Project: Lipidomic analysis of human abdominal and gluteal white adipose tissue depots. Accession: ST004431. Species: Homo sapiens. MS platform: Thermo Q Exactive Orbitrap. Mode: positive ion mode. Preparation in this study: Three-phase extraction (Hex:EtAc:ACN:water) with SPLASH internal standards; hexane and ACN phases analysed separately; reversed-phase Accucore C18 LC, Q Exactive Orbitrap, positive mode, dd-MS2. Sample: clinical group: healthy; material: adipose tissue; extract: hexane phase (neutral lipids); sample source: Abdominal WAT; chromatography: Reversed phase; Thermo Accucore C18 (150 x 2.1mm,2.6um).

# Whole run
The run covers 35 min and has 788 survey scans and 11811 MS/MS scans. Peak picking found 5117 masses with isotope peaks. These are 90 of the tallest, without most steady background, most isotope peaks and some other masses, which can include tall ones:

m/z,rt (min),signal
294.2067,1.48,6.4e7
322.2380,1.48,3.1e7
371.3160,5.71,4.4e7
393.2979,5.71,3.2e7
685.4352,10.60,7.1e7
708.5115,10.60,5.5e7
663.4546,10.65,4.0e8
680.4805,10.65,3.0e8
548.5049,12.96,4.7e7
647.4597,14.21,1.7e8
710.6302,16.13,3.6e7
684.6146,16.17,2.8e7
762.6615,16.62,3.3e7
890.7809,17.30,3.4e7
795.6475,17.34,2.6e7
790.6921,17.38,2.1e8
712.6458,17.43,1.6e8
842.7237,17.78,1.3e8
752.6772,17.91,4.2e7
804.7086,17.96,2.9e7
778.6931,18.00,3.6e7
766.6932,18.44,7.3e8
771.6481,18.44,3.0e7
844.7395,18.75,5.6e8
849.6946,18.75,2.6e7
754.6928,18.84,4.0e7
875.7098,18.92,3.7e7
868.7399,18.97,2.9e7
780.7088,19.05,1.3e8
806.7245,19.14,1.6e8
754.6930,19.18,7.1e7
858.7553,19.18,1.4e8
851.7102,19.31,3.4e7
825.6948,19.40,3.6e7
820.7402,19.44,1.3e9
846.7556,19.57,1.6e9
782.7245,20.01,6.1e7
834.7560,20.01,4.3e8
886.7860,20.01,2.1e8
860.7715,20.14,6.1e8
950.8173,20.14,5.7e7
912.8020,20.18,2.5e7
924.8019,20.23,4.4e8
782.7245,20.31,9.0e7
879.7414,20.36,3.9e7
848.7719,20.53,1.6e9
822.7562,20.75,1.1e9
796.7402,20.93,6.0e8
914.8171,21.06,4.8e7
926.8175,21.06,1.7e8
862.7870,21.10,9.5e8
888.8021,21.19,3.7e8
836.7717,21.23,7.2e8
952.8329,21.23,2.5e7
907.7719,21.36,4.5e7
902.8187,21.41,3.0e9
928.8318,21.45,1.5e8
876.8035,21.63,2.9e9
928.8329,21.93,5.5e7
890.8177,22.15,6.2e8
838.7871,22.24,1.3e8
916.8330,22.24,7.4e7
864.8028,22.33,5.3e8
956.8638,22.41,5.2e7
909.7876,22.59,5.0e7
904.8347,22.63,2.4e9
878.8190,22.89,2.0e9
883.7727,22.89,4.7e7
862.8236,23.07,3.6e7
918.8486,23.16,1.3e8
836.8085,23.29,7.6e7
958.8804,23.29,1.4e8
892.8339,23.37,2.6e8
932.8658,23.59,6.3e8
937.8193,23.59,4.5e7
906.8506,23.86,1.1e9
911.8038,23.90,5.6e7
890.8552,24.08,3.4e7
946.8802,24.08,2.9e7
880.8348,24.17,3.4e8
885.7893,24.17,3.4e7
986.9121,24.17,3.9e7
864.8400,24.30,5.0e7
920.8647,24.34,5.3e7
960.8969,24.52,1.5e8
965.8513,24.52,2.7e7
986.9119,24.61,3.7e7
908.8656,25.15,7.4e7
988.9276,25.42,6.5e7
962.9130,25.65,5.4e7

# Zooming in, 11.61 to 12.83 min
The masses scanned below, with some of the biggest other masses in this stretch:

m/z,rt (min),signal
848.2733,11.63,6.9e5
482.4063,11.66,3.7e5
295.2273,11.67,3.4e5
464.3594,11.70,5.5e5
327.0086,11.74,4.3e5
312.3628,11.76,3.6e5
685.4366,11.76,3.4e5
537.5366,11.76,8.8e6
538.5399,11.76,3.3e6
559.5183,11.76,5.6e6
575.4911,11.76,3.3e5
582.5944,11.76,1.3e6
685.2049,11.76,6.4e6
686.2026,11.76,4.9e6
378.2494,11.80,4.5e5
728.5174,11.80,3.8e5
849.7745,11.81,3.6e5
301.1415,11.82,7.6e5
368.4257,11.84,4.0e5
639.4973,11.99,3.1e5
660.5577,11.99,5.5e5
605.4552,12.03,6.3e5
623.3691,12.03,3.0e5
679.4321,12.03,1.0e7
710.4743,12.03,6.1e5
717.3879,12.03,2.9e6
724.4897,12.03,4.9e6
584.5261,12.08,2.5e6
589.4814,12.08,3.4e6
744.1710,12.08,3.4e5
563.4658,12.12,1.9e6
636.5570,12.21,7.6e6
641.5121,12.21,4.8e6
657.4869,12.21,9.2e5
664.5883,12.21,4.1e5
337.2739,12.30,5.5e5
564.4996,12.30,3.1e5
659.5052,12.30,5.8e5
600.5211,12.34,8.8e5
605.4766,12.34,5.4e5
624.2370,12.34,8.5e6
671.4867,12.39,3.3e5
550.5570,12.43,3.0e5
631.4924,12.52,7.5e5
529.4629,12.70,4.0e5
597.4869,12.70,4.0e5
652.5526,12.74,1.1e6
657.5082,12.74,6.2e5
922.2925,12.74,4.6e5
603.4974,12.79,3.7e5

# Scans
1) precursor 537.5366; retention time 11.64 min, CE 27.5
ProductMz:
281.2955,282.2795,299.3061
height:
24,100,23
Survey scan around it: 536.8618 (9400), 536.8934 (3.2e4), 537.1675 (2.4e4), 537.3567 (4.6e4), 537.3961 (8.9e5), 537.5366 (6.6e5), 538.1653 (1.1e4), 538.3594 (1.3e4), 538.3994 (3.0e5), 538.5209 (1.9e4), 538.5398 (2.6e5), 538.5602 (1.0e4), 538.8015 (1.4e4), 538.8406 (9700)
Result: Likely N-[2-(hexadecanoylamino)ethyl]hexadecanamide, CCCCCCCCCCCCCCCC(=O)NCCNC(=O)CCCCCCCCCCCCCCC or a close isomer (C34H68N2O2, [M+H]+). Confidence 0.73. Likely class: Fatty Acyls. The spectrum may be mixed.
Annotated peaks: m/z 282.2795 C18H36NO+; m/z 299.3061 C18H39N2O+

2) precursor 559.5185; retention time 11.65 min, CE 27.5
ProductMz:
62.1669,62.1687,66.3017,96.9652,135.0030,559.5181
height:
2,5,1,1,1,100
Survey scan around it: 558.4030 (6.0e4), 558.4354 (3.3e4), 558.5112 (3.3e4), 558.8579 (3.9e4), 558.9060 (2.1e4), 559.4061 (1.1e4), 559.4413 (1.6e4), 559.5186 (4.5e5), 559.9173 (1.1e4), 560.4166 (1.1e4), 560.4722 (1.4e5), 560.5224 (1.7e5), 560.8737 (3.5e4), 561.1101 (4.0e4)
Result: Appears at about the same time as scan 1, and together they fit one molecule, C34H68N2O2, as [M+H]+ there and [M+Na]+ here. So this ion is probably C34H68N2NaO2+.

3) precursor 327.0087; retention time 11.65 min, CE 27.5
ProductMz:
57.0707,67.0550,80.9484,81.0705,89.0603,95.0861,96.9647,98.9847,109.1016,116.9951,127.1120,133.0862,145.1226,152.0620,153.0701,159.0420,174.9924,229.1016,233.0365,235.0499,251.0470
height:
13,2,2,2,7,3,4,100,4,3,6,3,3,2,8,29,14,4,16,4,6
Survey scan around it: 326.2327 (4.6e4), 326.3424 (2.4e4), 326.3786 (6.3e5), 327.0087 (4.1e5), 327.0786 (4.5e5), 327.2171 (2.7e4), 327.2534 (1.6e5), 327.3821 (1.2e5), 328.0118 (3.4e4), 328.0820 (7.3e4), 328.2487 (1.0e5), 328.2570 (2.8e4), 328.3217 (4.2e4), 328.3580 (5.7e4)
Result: Best ion formula, uncertain: C9H19Cl3O4P+. Confidence 0.88. Likely class: Organic phosphoric acids and derivatives. The spectrum may be mixed.
Annotated peaks: m/z 57.0707 C4H9+; m/z 127.1120 C8H15O+

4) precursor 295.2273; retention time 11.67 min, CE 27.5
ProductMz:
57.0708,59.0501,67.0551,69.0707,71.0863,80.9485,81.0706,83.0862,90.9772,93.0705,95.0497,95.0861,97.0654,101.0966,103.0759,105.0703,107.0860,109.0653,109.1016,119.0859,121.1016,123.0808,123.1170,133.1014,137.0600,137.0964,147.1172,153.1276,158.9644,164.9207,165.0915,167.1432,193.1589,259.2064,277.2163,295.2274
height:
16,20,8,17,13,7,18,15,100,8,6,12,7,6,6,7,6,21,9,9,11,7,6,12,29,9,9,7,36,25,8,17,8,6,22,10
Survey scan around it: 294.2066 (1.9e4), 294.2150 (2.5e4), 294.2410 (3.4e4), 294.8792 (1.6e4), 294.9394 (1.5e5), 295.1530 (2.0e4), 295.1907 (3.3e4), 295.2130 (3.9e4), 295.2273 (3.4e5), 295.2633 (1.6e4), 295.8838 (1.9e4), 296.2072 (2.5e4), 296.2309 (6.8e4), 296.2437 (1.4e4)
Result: Ion C18H31O3+, likely [M+H]+ of C18H30O3; structure open. Confidence 0.73.
Annotated peaks: m/z 57.0708 C4H9+; m/z 59.0501 C3H7O+; m/z 67.0551 C5H7+; m/z 69.0707 C5H9+; m/z 71.0863 C5H11+; m/z 81.0706 C6H9+; m/z 83.0862 C6H11+; m/z 93.0705 C7H9+; m/z 95.0497 C6H7O+; m/z 95.0861 C7H11+; m/z 97.0654 C6H9O+; m/z 101.0966 C6H13O+; m/z 103.0759 C5H11O2+; m/z 105.0703 C8H9+; m/z 107.0860 C8H11+; m/z 109.0653 C7H9O+; m/z 109.1016 C8H13+; m/z 119.0859 C9H11+; m/z 123.0808 C8H11O+; m/z 133.1014 C10H13+; m/z 137.0600 C8H9O2+; m/z 137.0964 C9H13O+; m/z 147.1172 C11H15+; m/z 153.1276 C10H17O+; m/z 165.0915 C10H13O2+; m/z 167.1432 C11H19O+; m/z 193.1589 C13H21O+; m/z 259.2064 C18H27O+ (loss of 2 H2O); m/z 295.2274 precursor

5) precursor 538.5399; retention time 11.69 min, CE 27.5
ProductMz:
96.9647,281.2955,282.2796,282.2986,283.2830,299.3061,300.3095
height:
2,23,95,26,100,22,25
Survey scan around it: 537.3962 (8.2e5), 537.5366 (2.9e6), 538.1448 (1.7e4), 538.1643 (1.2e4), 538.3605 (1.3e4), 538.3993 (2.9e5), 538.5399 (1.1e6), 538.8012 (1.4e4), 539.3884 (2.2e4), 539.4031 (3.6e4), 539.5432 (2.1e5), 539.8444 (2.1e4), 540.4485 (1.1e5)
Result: Composition C34H69N2O2+; not identified further. The selected precursor is its M+1 isotope peak.

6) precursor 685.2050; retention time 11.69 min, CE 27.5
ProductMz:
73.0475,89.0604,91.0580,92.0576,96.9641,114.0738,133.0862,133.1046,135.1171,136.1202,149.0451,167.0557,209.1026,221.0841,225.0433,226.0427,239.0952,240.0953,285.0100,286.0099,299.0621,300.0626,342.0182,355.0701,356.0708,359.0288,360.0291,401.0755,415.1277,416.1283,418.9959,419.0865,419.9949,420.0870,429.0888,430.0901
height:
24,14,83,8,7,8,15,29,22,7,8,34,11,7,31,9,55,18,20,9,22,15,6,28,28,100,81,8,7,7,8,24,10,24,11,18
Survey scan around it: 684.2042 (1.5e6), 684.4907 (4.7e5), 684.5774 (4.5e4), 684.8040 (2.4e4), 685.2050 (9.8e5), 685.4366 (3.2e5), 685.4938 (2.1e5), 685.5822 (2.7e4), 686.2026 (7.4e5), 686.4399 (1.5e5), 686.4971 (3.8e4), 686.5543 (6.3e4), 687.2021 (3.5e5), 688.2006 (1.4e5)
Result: Low-mass fragments fit 149.0451 C5H9O5+, 133.0862 C6H13O3+, 89.0604 C4H9O2+. Possible markers: 133.0862 (polyethylene glycol unit). No formula scored well. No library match.

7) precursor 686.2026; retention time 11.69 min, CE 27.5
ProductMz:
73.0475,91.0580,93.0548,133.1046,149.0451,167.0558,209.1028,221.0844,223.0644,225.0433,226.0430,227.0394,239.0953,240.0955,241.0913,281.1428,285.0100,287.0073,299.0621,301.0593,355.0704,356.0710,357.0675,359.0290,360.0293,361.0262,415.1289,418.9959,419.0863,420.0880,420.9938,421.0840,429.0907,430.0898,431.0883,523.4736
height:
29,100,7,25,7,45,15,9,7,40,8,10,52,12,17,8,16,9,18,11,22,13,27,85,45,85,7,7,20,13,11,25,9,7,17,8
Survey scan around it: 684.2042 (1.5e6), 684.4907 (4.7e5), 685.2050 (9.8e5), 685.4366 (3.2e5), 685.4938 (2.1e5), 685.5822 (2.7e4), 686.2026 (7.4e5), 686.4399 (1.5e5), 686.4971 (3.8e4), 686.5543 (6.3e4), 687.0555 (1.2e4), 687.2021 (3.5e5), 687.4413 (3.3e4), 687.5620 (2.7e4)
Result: Low-mass fragments fit 149.0451 C5H9O5+, 93.0548 C3H9O3+. No formula scored well. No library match.

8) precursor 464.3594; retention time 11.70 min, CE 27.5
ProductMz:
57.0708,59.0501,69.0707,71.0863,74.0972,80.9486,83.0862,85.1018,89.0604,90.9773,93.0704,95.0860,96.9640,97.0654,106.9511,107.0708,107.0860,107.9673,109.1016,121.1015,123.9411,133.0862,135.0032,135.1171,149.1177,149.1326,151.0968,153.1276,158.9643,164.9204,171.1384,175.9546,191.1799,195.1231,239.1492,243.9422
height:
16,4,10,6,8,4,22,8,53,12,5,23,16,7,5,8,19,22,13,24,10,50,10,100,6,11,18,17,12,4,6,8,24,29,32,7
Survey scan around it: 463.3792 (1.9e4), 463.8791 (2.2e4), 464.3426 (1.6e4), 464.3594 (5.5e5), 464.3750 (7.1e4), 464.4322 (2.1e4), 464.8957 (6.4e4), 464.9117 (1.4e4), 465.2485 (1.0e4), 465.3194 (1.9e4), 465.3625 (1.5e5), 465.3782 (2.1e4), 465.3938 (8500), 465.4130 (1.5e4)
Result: Best ion formula, uncertain: C24H50NO7+. The call may need more than this one scan. Confidence 0.81.
Annotated peaks: m/z 57.0708 C4H9+; m/z 69.0707 C5H9+; m/z 71.0863 C5H11+; m/z 83.0862 C6H11+; m/z 85.1018 C6H13+; m/z 93.0704 C7H9+; m/z 95.0860 C7H11+; m/z 97.0654 C6H9O+; m/z 107.0708 C4H11O3+; m/z 107.0860 C8H11+; m/z 109.1016 C8H13+; m/z 149.1177 C7H17O3+; m/z 149.1326 C11H17+; m/z 151.0968 C6H15O4+; m/z 153.1276 C10H17O+; m/z 171.1384 C10H19O2+; m/z 191.1799 C14H23+; m/z 195.1231 C8H19O5+; m/z 239.1492 C10H23O6+
Candidates for C24H46O7 [M+NH4]+, with the chance of each: Tetraethylene glycol di(2-ethylhexanoate), CCCCC(CC)C(=O)OCCOCCOCCOCCOC(=O)C(CC)CCCC: 48%; 2-[2-[2-(2-octanoyloxyethoxy)ethoxy]ethoxy]ethyl octanoate, CCCCCCCC(=O)OCCOCCOCCOCCOC(=O)CCCCCCC: 3%; other: 49%

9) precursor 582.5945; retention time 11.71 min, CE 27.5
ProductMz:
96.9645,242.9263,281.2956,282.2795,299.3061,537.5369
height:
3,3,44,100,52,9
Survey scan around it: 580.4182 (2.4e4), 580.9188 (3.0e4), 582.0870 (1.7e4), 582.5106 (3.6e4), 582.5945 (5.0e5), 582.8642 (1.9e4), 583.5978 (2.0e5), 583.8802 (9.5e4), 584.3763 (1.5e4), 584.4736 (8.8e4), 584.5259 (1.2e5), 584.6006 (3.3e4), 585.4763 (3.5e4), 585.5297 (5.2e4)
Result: [M+NH4]+ of C36H72N2O2; a weak lead is N-[2-(hexadecanoylamino)ethyl]octadecanamide, CCCCCCCCCCCCCCCCCC(=O)NCCNC(=O)CCCCCCCCCCCCCCC or something close to it. Confidence 0.65.
Annotated peaks: m/z 281.2956 C18H37N2+; m/z 282.2795 C18H36NO+; m/z 299.3061 C18H39N2O+; m/z 537.5369 C34H69N2O2+ (loss of C2H7N)

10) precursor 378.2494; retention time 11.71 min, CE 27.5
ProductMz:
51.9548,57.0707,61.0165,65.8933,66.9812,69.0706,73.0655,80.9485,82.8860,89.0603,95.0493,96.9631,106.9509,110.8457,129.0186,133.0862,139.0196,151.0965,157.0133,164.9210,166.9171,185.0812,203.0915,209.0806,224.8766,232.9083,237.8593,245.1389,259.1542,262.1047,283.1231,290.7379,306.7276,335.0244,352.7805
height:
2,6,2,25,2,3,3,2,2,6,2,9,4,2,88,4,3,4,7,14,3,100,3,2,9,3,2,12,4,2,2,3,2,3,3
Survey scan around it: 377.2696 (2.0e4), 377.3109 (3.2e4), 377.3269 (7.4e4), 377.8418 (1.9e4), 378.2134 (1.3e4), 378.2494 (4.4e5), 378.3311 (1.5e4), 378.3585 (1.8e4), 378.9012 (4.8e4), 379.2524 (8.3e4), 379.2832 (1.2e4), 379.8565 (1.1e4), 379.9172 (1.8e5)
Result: Likely Tributyl citrate, CCCCOC(=O)CC(O)(CC(=O)OCCCC)C(=O)OCCCC (C18H32O7, [M+NH4]+). Confidence 0.70. Likely class: Carboxylic acids and derivatives.
Annotated peaks: m/z 57.0707 C4H9+; m/z 89.0603 C4H9O2+; m/z 129.0186 C5H5O4+; m/z 133.0862 C6H13O3+; m/z 157.0133 C6H5O5+; m/z 185.0812 C9H13O4+; m/z 245.1389 C12H21O5+
Candidates for C18H32O7 [M+NH4]+, with the chance of each: Tributyl citrate, CCCCOC(=O)CC(O)(CC(=O)OCCCC)C(=O)OCCCC: 70%; tris(2-methylpropyl) 2-hydroxypropane-1,2,3-tricarboxylate, CC(C)COC(=O)CC(O)(CC(=O)OCC(C)C)C(=O)OCC(C)C: 5%; dibutyl 2-(1-butylperoxyethenyl)-2-hydroxybutanedioate, C=C(OOCCCC)C(O)(CC(=O)OCCCC)C(=O)OCCCC: 3%; other: 22%

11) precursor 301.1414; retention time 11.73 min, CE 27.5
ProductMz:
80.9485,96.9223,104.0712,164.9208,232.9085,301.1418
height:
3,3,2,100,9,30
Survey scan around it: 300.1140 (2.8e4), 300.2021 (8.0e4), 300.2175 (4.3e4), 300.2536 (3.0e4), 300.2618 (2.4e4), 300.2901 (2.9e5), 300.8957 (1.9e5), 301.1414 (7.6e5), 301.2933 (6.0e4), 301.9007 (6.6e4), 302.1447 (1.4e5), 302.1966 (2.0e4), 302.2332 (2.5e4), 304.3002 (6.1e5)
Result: Composition C16H22NaO4+; not identified further. Another ion of the same compound would help confirm this. Some main peaks are unassigned, so the spectrum may be mixed.

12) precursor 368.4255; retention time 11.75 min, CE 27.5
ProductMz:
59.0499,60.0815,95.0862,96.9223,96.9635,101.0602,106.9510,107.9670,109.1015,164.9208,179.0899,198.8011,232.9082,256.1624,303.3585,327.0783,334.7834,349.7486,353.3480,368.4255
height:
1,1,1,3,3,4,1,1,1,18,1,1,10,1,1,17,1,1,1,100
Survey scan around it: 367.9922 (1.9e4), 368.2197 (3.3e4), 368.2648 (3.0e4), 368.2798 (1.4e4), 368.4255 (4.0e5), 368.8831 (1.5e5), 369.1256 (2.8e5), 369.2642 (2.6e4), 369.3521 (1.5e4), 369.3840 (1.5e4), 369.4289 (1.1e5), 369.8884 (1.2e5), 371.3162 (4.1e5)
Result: Best ion formula, uncertain: C25H54N+.

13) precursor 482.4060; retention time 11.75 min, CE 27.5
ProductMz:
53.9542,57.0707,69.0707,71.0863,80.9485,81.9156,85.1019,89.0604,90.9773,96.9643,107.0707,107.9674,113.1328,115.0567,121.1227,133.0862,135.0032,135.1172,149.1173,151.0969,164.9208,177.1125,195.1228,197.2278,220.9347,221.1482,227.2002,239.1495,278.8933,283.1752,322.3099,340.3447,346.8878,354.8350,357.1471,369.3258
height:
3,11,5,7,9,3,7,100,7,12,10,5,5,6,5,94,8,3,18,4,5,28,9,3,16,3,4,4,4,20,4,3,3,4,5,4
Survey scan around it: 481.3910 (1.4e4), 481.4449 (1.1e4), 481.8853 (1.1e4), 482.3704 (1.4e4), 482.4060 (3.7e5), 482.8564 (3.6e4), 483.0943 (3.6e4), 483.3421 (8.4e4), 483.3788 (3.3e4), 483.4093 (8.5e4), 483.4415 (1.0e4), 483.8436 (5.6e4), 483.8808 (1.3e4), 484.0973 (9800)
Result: Ion C25H56NO7+, likely [M+NH4]+ of C25H52O7; structure open. Confidence 0.86. Likely class: Organooxygen compounds.
Annotated peaks: m/z 57.0707 C4H9+; m/z 69.0707 C5H9+; m/z 71.0863 C5H11+; m/z 85.1019 C6H13+; m/z 107.0707 C4H11O3+; m/z 113.1328 C8H17+; m/z 149.1173 C7H17O3+; m/z 195.1228 C8H19O5+; m/z 239.1495 C10H23O6+
Candidates for C25H52O7 [M+NH4]+, with the chance of each: CCCCCCCCCCCCCOCCOCCOCCOCCOCCOCCO: 14%; CCCCCCCCCCCC(C)OCCOCCOCCOCCOCCOCCO (in silico): 8%; other: 78%

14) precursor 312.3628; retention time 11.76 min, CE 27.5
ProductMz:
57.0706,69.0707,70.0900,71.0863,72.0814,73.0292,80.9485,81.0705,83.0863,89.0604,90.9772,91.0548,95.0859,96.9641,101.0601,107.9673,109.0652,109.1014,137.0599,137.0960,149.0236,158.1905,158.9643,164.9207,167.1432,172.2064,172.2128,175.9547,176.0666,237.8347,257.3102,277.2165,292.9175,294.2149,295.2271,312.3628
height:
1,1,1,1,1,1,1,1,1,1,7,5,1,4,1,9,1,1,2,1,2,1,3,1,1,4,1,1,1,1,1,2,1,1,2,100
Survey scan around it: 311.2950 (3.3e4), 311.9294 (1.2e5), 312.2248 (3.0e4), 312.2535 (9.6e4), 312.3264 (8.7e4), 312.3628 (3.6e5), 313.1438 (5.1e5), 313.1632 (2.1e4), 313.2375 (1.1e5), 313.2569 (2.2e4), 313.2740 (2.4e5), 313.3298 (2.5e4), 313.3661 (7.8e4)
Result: Low-mass fragments fit 172.2064 C11H26N+, 109.1014 C8H13+, 109.0652 C7H9O+, 101.0601 C5H9O2+, 95.0859 C7H11+, 91.0548 C7H7+, 89.0604 C4H9O2+, 83.0863 C6H11+, 81.0705 C6H9+, 73.0292 C3H5O2+, 72.0814 C4H10N+, 71.0863 C5H11+, 69.0707 C5H9+, 57.0706 C4H9+. Possible markers: 91.0548 (benzyl or tropylium). No formula scored well. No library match. The spectrum may be mixed.

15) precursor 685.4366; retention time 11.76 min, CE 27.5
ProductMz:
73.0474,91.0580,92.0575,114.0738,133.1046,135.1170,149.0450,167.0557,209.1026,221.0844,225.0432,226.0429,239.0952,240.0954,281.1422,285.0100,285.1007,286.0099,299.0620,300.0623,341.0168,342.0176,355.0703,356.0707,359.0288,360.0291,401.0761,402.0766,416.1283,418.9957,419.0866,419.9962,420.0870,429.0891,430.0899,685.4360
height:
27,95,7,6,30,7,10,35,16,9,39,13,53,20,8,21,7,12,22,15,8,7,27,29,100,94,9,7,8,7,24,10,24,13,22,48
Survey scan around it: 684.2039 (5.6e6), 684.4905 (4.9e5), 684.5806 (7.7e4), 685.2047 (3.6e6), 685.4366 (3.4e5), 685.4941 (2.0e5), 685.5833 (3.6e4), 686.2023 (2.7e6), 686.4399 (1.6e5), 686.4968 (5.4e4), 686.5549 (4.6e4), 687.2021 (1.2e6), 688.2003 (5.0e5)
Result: Composition C42H63NaO4P+; not identified further. Another ion of the same compound would help confirm this. The spectrum may be mixed.

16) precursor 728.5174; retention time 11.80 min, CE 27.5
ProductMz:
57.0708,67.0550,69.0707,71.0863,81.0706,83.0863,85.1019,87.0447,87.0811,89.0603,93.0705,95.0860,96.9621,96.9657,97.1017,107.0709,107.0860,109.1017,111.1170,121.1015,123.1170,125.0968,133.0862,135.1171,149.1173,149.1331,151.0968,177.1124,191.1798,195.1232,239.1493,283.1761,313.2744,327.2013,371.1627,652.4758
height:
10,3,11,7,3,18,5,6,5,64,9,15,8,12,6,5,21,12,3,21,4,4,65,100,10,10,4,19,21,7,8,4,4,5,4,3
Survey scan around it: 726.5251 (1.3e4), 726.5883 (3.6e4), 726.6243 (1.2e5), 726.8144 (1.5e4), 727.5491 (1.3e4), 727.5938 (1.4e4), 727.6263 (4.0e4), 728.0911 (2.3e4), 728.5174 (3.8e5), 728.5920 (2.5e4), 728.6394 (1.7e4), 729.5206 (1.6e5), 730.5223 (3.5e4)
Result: Best ion formula, uncertain: C36H74NO13+. The call may need more than this one scan. Confidence 0.81.
Annotated peaks: m/z 57.0708 C4H9+; m/z 69.0707 C5H9+; m/z 71.0863 C5H11+; m/z 83.0863 C6H11+; m/z 85.1019 C6H13+; m/z 87.0447 C4H7O2+; m/z 87.0811 C5H11O+; m/z 89.0603 C4H9O2+; m/z 93.0705 C7H9+; m/z 95.0860 C7H11+; m/z 97.1017 C7H13+; m/z 107.0709 C4H11O3+; m/z 107.0860 C8H11+; m/z 109.1017 C8H13+; m/z 125.0968 C8H13O+; m/z 133.0862 C6H13O3+; m/z 149.1173 C7H17O3+; m/z 149.1331 C11H17+; m/z 151.0968 C6H15O4+; m/z 177.1124 C8H17O4+; m/z 191.1798 C14H23+; m/z 195.1232 C8H19O5+; m/z 239.1493 C10H23O6+; m/z 313.2744 C19H37O3+
Candidates for C36H70O13 [M+NH4]+, with the chance of each: CCCCCCCCCC(=O)OCCOCCOCCOCCOCCOCCOCCOCCOCCOCCOC(=O)CCCCC: 12%; CCCCC(CC)C(=O)OCCOCCOCCOCCOCCOCCOCCOCCOCCOCCOC(=O)C(CC)CCCC: 8%; CCCCCCCC(=O)OCCOCCOCCOCCOCCOCCOCCOCCOCCOCCOC(=O)C(CC)CCCC: 4%; other: 76%

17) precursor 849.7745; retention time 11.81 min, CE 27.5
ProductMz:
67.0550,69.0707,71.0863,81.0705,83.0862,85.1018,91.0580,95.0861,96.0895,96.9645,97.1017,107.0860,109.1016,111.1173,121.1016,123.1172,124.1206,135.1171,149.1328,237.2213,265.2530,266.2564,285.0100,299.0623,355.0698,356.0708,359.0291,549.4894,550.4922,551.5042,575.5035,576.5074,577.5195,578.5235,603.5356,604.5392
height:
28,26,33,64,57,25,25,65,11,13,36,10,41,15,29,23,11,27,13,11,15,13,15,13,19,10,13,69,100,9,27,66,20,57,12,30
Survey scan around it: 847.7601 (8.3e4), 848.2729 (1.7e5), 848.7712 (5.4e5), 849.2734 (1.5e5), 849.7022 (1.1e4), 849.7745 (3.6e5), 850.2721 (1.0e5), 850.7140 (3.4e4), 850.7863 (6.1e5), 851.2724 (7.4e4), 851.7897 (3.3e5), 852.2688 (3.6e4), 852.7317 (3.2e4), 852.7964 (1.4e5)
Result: Composition C53H102NO6+; not identified further. Confidence 0.98. Likely class: Glycerolipids. The selected precursor is its M+1 isotope peak.

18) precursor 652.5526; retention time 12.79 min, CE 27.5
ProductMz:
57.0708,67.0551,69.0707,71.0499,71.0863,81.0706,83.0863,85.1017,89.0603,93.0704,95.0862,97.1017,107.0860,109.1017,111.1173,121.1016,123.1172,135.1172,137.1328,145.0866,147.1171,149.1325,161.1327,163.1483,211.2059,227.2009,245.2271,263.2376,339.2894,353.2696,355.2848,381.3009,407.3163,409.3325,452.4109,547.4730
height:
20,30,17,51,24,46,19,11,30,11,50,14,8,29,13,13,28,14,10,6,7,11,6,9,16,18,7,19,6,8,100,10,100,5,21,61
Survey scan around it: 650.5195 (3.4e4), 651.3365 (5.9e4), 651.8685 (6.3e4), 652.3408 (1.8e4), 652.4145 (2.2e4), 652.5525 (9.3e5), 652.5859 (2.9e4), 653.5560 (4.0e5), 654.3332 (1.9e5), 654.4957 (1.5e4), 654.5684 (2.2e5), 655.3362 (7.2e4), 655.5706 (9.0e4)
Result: Composition C39H74NO6+; not identified further. Confidence 0.97. Likely class: Glycerolipids.
Annotated peaks: m/z 57.0708 C4H9+; m/z 67.0551 C5H7+; m/z 69.0707 C5H9+; m/z 71.0499 C4H7O+; m/z 71.0863 C5H11+; m/z 81.0706 C6H9+; m/z 83.0863 C6H11+; m/z 85.1017 C6H13+; m/z 93.0704 C7H9+; m/z 95.0862 C7H11+; m/z 97.1017 C7H13+; m/z 107.0860 C8H11+; m/z 109.1017 C8H13+; m/z 111.1173 C8H15+; m/z 137.1328 C10H17+; m/z 145.0866 C7H13O3+; m/z 147.1171 C11H15+; m/z 149.1325 C11H17+; m/z 161.1327 C12H17+; m/z 163.1483 C12H19+; m/z 211.2059 C14H27O+; m/z 227.2009 C14H27O2+; m/z 245.2271 C18H29+; m/z 263.2376 C18H31O+; m/z 353.2696 C21H37O4+; m/z 355.2848 C21H39O4+; m/z 381.3009 C23H41O4+; m/z 407.3163 C25H43O4+; m/z 409.3325 C25H45O4+; m/z 452.4109 C28H54NO3+; m/z 547.4730 C35H63O4+

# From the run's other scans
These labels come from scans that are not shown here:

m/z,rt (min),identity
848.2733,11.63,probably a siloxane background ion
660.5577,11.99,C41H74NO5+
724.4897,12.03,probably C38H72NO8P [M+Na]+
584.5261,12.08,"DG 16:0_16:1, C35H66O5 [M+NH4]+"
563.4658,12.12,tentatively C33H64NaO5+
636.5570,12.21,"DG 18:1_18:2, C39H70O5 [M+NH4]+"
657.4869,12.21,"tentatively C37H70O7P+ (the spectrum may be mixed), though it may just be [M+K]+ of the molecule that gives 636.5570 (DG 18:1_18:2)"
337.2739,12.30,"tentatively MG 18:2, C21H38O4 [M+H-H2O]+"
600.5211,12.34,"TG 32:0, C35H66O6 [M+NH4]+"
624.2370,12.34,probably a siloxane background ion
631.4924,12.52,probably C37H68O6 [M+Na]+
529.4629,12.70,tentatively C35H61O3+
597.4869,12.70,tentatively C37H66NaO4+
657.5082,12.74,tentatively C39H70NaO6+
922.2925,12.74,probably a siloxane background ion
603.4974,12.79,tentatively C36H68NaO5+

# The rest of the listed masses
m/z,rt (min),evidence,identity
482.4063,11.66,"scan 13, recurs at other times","probably C25H52O7 [M+NH4]+ (perhaps background, or a peak's tail)"
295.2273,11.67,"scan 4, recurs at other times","probably C18H30O3 [M+H]+ (perhaps background, or a peak's tail)"
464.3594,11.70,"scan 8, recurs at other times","tentatively C24H50NO7+ (perhaps background, or a peak's tail)"
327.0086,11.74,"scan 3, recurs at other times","tentatively C9H19Cl3O4P+ (the spectrum may be mixed) (perhaps background, or a peak's tail)"
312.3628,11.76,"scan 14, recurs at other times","not assigned (perhaps background, or a peak's tail)"
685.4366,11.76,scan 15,probably C42H63NaO4P+ (the spectrum may be mixed)
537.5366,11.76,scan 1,"likely N-[2-(hexadecanoylamino)ethyl]hexadecanamide or an isomer, C34H68N2O2 [M+H]+ (the spectrum may be mixed), usually a lab contaminant"
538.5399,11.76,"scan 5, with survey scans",probably an isotope peak of 537.5366
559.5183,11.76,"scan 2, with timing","probably [M+Na]+ of the molecule that gives 537.5366 (likely N-[2-(hexadecanoylamino)ethyl]hexadecanamide or an isomer), usually a lab contaminant"
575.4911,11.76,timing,"probably [M+K]+ of the molecule that gives 537.5366 (likely N-[2-(hexadecanoylamino)ethyl]hexadecanamide or an isomer), usually a lab contaminant"
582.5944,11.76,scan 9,"tentatively N-[2-(hexadecanoylamino)ethyl]octadecanamide or an isomer, C36H72N2O2 [M+NH4]+, usually a lab contaminant"
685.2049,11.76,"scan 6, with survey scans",probably an isotope peak of 684.2041
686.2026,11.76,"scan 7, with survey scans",probably an isotope peak of 684.2041
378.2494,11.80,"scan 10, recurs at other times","likely Tributyl citrate, C18H32O7 [M+NH4]+, usually a lab contaminant (perhaps background, or a peak's tail)"
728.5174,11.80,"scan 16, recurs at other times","tentatively C36H74NO13+ (perhaps background, or a peak's tail)"
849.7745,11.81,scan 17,perhaps an isotope peak of C53H102NO6+
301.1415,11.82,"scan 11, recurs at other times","probably C16H22NaO4+ (the spectrum may be mixed) (perhaps background, or a peak's tail)"
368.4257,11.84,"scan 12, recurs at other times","tentatively C25H54N+ (perhaps background, or a peak's tail)"
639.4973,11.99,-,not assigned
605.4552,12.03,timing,probably [M+K]+ of the molecule that gives 584.5261 (DG 16:0_16:1)
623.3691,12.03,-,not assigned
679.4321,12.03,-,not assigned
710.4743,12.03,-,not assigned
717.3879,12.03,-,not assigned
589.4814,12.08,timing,probably [M+Na]+ of the molecule that gives 584.5261 (DG 16:0_16:1)
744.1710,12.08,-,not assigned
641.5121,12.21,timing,probably [M+Na]+ of the molecule that gives 636.5570 (DG 18:1_18:2)
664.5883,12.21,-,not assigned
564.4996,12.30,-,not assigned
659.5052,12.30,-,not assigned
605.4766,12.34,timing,probably [M+Na]+ of the molecule that gives 600.5211 (TG 32:0)
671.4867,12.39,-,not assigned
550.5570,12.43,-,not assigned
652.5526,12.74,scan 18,C39H74NO6+

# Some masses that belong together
- At 11.76 min, 3 masses probably come from one molecule, likely N-[2-(hexadecanoylamino)ethyl]hexadecanamide or an isomer (C34H68N2O2), usually a lab contaminant: 537.5366 [M+H]+, 559.5183 [M+Na]+ and 575.4911 [M+K]+.
- At 12.08 min, 3 masses probably come from one molecule, DG 16:0_16:1 (C35H66O5): 584.5261 [M+NH4]+, 589.4814 [M+Na]+ and 605.4552 [M+K]+.
- At 12.21 min, 2 masses probably come from one molecule, DG 18:1_18:2 (C39H70O5): 636.5570 [M+NH4]+ and 641.5121 [M+Na]+.
- At 12.34 min, 2 masses probably come from one molecule, TG 32:0 (C35H66O6): 600.5211 [M+NH4]+ and 605.4766 [M+Na]+.